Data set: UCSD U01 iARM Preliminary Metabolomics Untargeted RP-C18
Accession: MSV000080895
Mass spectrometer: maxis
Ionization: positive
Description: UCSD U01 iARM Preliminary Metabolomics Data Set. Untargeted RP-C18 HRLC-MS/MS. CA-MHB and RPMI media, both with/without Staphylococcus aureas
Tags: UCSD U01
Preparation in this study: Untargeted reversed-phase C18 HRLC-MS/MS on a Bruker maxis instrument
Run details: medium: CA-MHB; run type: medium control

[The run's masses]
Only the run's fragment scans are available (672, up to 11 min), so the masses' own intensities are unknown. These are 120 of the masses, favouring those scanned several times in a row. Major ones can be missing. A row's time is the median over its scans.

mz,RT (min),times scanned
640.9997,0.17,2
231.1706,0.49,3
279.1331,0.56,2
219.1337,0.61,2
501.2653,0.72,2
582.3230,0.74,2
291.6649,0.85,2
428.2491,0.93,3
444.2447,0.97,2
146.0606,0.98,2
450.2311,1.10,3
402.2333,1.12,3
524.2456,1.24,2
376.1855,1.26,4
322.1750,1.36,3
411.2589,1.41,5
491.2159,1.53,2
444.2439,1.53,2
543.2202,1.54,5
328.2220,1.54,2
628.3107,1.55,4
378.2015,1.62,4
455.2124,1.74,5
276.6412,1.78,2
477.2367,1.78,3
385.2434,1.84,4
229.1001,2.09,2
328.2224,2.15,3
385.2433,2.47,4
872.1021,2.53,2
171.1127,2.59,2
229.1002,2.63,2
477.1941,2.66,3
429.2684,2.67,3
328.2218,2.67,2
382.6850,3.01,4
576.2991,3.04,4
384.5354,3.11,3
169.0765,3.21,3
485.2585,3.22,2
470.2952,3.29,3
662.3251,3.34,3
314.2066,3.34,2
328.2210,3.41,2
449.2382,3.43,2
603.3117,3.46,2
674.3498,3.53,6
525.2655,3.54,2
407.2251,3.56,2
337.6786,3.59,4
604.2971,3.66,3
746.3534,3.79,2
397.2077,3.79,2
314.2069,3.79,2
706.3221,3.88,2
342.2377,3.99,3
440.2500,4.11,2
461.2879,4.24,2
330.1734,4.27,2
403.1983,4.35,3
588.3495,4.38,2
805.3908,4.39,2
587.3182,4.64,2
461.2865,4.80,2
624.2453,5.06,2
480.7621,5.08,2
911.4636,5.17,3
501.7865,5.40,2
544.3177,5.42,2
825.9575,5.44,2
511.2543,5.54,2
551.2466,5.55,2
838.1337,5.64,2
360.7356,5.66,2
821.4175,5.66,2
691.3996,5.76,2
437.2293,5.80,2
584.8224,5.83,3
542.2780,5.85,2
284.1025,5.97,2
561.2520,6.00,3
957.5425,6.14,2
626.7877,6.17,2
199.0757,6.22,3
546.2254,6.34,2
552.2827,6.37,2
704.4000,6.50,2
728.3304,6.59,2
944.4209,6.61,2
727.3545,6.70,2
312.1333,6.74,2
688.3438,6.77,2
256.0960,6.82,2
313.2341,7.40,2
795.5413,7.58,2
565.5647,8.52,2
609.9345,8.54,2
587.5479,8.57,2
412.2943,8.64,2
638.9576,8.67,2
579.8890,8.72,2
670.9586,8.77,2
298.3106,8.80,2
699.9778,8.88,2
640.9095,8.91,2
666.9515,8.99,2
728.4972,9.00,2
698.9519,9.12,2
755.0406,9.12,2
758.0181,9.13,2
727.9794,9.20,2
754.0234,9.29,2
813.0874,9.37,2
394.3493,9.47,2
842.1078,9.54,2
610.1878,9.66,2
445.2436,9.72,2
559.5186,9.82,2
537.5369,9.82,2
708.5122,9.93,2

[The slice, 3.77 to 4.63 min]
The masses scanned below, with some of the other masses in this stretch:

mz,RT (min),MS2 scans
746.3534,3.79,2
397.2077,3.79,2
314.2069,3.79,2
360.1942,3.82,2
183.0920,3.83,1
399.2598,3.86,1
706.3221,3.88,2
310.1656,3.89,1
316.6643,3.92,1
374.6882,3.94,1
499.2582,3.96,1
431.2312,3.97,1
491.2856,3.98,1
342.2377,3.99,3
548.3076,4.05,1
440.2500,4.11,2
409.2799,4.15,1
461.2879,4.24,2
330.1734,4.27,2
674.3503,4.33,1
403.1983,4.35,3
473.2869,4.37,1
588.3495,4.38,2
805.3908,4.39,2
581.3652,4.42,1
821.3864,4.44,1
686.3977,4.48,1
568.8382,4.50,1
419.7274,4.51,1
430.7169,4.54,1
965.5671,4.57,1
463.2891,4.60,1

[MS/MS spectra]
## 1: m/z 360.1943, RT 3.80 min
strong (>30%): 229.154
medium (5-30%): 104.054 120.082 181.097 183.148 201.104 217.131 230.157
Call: Ion C16H30N3O4S+, likely [M+H]+ of C16H29N3O4S; structure open.
Peak assignments: 104.054 C4H10NS+; 120.082 C8H10N+; 181.097 C9H13N2O2+; 183.148 C10H19N2O+; 201.104 C9H17N2OS+; 229.154 C11H21N2O3+
Ranked candidates for C16H29N3O4S [M+H]+: 0.26 Met-Pro-Ile, CCC(C)C(NC(=O)C1CCCN1C(=O)C(N)CCSC)C(=O)O; 0.21 Met-Pro-Leu, CSCCC(N)C(=O)N1CCCC1C(=O)NC(CC(C)C)C(=O)O; 0.53 not listed

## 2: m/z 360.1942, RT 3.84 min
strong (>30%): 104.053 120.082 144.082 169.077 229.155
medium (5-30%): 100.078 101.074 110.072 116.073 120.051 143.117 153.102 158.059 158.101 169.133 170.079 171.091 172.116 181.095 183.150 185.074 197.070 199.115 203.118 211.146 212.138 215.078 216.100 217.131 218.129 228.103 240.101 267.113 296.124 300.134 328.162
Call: Ion C16H30N3O4S+, likely [M+H]+ of C16H29N3O4S; structure open. This scan alone may not settle the call.
Peak assignments: 100.078 C5H10NO+; 104.053 C4H10NS+; 110.072 C5H8N3+; 116.073 C5H10NO2+; 120.082 C8H10N+; 143.117 C7H15N2O+; 144.082 C10H10N+; 153.102 C8H13N2O+; 158.059 C10H8NO+; 158.101 C8H16NS+; 169.077 C11H9N2+; 169.133 C9H17N2O+; 171.091 C11H11N2+; 172.116 C9H18NS+; 183.150 C10H19N2O+; 185.074 C8H13N2OS+; 197.070 C12H9N2O+; 199.115 C11H19OS+; 211.146 C11H19N2O2+; 212.138 C10H18N3O2+; 216.100 C8H14N3O4+; 228.103 C6H18N3O4S+; 229.155 C11H21N2O3+
Ranked candidates for C16H29N3O4S [M+H]+: 0.21 Met-Pro-Ile, CCC(C)C(NC(=O)C1CCCN1C(=O)C(N)CCSC)C(=O)O; 0.17 Met-Pro-Leu, CSCCC(N)C(=O)N1CCCC1C(=O)NC(CC(C)C)C(=O)O; 0.62 not listed

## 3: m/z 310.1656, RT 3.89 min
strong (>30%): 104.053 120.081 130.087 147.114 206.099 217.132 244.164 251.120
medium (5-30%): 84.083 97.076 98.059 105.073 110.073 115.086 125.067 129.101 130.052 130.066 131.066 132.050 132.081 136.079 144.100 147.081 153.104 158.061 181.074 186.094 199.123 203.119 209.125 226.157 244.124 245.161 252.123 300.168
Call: By mass alone: 115.086 C5H11N2O+, 84.083 C5H10N+. No confident formula. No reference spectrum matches.

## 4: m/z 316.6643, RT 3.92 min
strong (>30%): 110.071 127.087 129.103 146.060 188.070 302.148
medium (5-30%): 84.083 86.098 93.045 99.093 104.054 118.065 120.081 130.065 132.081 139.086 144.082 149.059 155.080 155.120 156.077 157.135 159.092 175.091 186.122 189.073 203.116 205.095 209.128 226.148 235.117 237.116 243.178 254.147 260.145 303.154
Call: By mass alone: 99.093 C5H11N2+, 86.098 C5H12N+. No confident formula. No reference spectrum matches.

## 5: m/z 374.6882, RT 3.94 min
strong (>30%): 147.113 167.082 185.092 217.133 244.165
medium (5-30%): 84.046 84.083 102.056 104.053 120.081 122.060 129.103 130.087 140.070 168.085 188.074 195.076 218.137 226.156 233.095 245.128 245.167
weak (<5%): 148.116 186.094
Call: By mass alone: 102.056 C4H8NO2+, 84.083 C5H10N+, 84.046 C4H6NO+. No confident formula. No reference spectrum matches.

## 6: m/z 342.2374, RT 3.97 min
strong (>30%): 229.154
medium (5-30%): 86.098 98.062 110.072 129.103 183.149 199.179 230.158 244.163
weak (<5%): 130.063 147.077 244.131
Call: Likely diprotin A, CCC(C)C(N)C(=O)N1CCCC1C(=O)NC(C(=O)O)C(C)CC or a close isomer (C17H31N3O4, [M+H]+).
Peak assignments: 86.098 C5H12N+; 98.062 C5H8NO+; 110.072 C5H8N3+; 129.103 C6H13N2O+; 147.077 C5H11N2O3+; 183.149 C10H19N2O+; 199.179 C11H23N2O+; 229.154 C11H21N2O3+; 244.131 C10H18N3O4+ (loss of C7H14)
Ranked candidates for C17H31N3O4 [M+H]+: 0.20 diprotin A, CCC(C)C(N)C(=O)N1CCCC1C(=O)NC(C(=O)O)C(C)CC; 0.04 Leu-Pro-Ile, CCC(C)C(NC(=O)C1CCCN1C(=O)C(N)CC(C)C)C(=O)O; 0.03 Ile-Ile-Pro, CCC(C)C(N)C(=O)NC(C(=O)N1CCCC1C(=O)O)C(C)CC; 0.73 not listed

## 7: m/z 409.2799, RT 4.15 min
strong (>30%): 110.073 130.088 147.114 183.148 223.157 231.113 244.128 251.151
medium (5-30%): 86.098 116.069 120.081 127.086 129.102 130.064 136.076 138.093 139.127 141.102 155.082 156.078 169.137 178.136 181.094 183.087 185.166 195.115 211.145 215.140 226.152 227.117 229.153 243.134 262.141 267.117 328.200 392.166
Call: Ion formula probably C21H37N4O4+. Another ion of the same compound would help confirm this.
Peak assignments: 86.098 C5H12N+; 110.073 C5H8N3+; 120.081 C8H10N+; 127.086 C6H11N2O+; 129.102 C6H13N2O+; 130.064 C9H8N+; 130.088 C6H12NO2+; 136.076 C8H10NO+; 138.093 C8H12NO+; 141.102 C7H13N2O+; 147.114 C6H15N2O2+; 155.082 C7H11N2O2+; 156.078 C6H10N3O2+; 178.136 C10H16N3+; 181.094 C4H13N4O4+; 183.087 C7H11N4O2+; 183.148 C10H19N2O+; 185.166 C10H21N2O+; 195.115 C10H15N2O2+; 211.145 C11H19N2O2+; 215.140 C10H19N2O3+; 223.157 C11H19N4O+; 229.153 C11H21N2O3+; 243.134 C11H19N2O4+; 244.128 C10H18N3O4+; 251.151 C12H19N4O2+; 328.200 C19H26N3O2+

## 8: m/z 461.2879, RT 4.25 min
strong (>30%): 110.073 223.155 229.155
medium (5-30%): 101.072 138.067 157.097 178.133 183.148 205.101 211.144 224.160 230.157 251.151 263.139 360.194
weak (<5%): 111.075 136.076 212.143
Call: Ion formula probably C23H37N6O4+.
Peak assignments: 101.072 C4H9N2O+; 110.073 C5H8N3+; 136.076 C8H10NO+; 138.067 C6H8N3O+; 157.097 C7H13N2O2+; 178.133 C10H16N3+; 205.101 C16H13+; 211.144 C11H19N2O2+; 212.143 C15H18N+; 223.155 C11H19N4O+; 229.155 C11H21N2O3+; 251.151 C12H19N4O2+; 263.139 C14H19N2O3+; 360.194 C19H26N3O4+

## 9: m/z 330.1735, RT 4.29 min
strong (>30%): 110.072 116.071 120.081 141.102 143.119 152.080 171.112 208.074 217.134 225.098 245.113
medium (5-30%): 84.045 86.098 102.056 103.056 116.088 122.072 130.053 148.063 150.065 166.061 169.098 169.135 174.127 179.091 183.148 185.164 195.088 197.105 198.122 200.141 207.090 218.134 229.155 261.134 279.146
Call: By mass alone: 116.071 C5H10NO2+, 102.056 C4H8NO2+, 86.098 C5H12N+, 84.045 C4H6NO+. No confident formula. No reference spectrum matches.

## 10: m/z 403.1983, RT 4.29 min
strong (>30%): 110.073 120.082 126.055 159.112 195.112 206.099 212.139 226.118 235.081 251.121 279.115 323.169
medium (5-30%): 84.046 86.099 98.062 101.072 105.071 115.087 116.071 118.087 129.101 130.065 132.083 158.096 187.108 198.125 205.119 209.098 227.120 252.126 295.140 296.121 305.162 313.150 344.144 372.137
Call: By mass alone: 118.087 C5H12NO2+, 116.071 C5H10NO2+, 115.087 C5H11N2O+, 101.072 C4H9N2O+, 84.046 C4H6NO+. Tentative formulas, best first: C20H27N4O5+ 0.12. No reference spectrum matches.

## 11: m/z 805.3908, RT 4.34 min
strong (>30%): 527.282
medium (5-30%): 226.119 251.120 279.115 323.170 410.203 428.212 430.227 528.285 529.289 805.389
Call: Ion C37H57N8O10S+, likely [M+H]+ of C37H56N8O10S; structure open.
Peak assignments: 226.119 C10H16N3O3+; 805.389 C37H57N8O10S+ precursor
Ranked candidates for C37H56N8O10S [M+H]+: 0.21 CSCCC(N)C(=O)NC(Cc1ccccc1)C(=O)N1CCCC1C(=O)N1CCCC1C(=O)NC(CCC(N)=O)C(=O)NC(CO)C(=O)NC(C(=O)O)C(C)C (in silico); 0.79 not listed

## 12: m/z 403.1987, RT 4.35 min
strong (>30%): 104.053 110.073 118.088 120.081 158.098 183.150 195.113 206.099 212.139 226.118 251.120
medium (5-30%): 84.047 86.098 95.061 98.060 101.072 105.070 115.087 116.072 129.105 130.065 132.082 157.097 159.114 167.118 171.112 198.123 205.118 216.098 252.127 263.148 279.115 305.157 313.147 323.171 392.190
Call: By mass alone: 129.105 C6H13N2O+, 118.088 C5H12NO2+, 116.072 C5H10NO2+, 115.087 C5H11N2O+, 101.072 C4H9N2O+, 86.098 C5H12N+. No confident formula. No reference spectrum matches.

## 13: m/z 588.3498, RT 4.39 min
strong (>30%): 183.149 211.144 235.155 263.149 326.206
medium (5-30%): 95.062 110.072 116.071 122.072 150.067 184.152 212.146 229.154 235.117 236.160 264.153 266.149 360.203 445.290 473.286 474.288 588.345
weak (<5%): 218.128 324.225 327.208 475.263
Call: Ion formula probably C29H46N7O6+. This scan alone may not settle the call.
Peak assignments: 95.062 C5H7N2+; 110.072 C5H8N3+; 116.071 C5H10NO2+; 122.072 C6H8N3+; 150.067 C7H8N3O+; 183.149 C10H19N2O+; 211.144 C11H19N2O2+; 218.128 C12H16N3O+; 229.154 C11H21N2O3+; 324.225 C12H30N5O5+; 473.286 C24H37N6O4+; 475.263 C23H35N6O5+

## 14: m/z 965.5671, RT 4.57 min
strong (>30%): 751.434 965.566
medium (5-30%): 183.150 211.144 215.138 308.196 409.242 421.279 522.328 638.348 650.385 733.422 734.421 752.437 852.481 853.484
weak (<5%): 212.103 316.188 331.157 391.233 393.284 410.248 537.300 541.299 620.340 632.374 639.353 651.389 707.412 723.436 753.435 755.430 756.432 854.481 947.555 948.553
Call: Ion C45H77N10O13+, likely [M+H]+ of C45H76N10O13; structure open. Likely class: Polypeptides.
Peak assignments: 183.150 C10H19N2O+; 947.555 C45H75N10O12+ (loss of H2O); 948.553 C45H74N9O13+ (loss of NH3); 965.566 C45H77N10O13+ precursor
Ranked candidates for C45H76N10O13 [M+H]+: 0.51 CCC(C)C(N)C(=O)N1CCCC1C(=O)N1CCCC1C(=O)NC(CC(C)C)C(=O)NC(C(=O)NC(CCC(N)=O)C(=O)NC(C(=O)N1CCCC1C(=O)NC(C(=O)O)C(C)C)C(C)O)C(C)O; 0.49 not listed

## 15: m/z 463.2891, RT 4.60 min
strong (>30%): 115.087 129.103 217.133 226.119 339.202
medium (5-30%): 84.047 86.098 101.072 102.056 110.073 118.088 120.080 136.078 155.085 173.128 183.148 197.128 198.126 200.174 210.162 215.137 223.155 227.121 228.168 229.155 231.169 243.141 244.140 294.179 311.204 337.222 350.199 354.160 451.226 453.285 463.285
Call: By mass alone: 118.088 C5H12NO2+, 115.087 C5H11N2O+, 102.056 C4H8NO2+, 101.072 C4H9N2O+, 86.098 C5H12N+, 84.047 C4H6NO+. No confident formula. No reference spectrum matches.

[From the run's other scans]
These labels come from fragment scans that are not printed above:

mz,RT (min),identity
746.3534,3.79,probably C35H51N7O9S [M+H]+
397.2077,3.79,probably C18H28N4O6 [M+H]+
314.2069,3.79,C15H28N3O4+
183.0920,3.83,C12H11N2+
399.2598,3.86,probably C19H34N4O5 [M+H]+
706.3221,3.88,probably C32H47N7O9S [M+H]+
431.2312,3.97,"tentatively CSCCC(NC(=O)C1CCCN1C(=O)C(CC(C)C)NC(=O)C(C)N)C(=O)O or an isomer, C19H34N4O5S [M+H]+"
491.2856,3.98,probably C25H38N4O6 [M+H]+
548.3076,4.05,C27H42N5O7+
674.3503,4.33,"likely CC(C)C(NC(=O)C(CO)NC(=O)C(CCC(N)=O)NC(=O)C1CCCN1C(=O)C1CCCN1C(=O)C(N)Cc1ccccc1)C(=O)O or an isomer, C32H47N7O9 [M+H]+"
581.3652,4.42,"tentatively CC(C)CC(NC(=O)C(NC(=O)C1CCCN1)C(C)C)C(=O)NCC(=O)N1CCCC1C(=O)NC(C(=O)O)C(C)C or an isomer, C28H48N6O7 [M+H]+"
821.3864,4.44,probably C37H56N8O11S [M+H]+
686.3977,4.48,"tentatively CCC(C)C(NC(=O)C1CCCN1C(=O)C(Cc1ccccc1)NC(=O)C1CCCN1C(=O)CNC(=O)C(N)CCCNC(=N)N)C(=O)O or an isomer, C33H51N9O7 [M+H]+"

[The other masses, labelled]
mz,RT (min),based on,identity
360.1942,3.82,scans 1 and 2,probably C16H29N3O4S [M+H]+
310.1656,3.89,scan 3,unassigned
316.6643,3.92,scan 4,unassigned
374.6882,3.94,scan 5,unassigned
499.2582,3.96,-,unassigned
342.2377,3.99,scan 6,"likely diprotin A or an isomer, C17H31N3O4 [M+H]+"
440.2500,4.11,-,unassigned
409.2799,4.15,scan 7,tentatively C21H37N4O4+
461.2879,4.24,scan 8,tentatively C23H37N6O4+
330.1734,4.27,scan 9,unassigned
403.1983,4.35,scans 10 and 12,unassigned
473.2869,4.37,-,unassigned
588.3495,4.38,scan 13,tentatively C29H46N7O6+
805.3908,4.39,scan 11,probably C37H56N8O10S [M+H]+
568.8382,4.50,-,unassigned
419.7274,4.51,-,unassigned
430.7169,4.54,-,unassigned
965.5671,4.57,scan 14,probably C45H76N10O13 [M+H]+
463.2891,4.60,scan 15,unassigned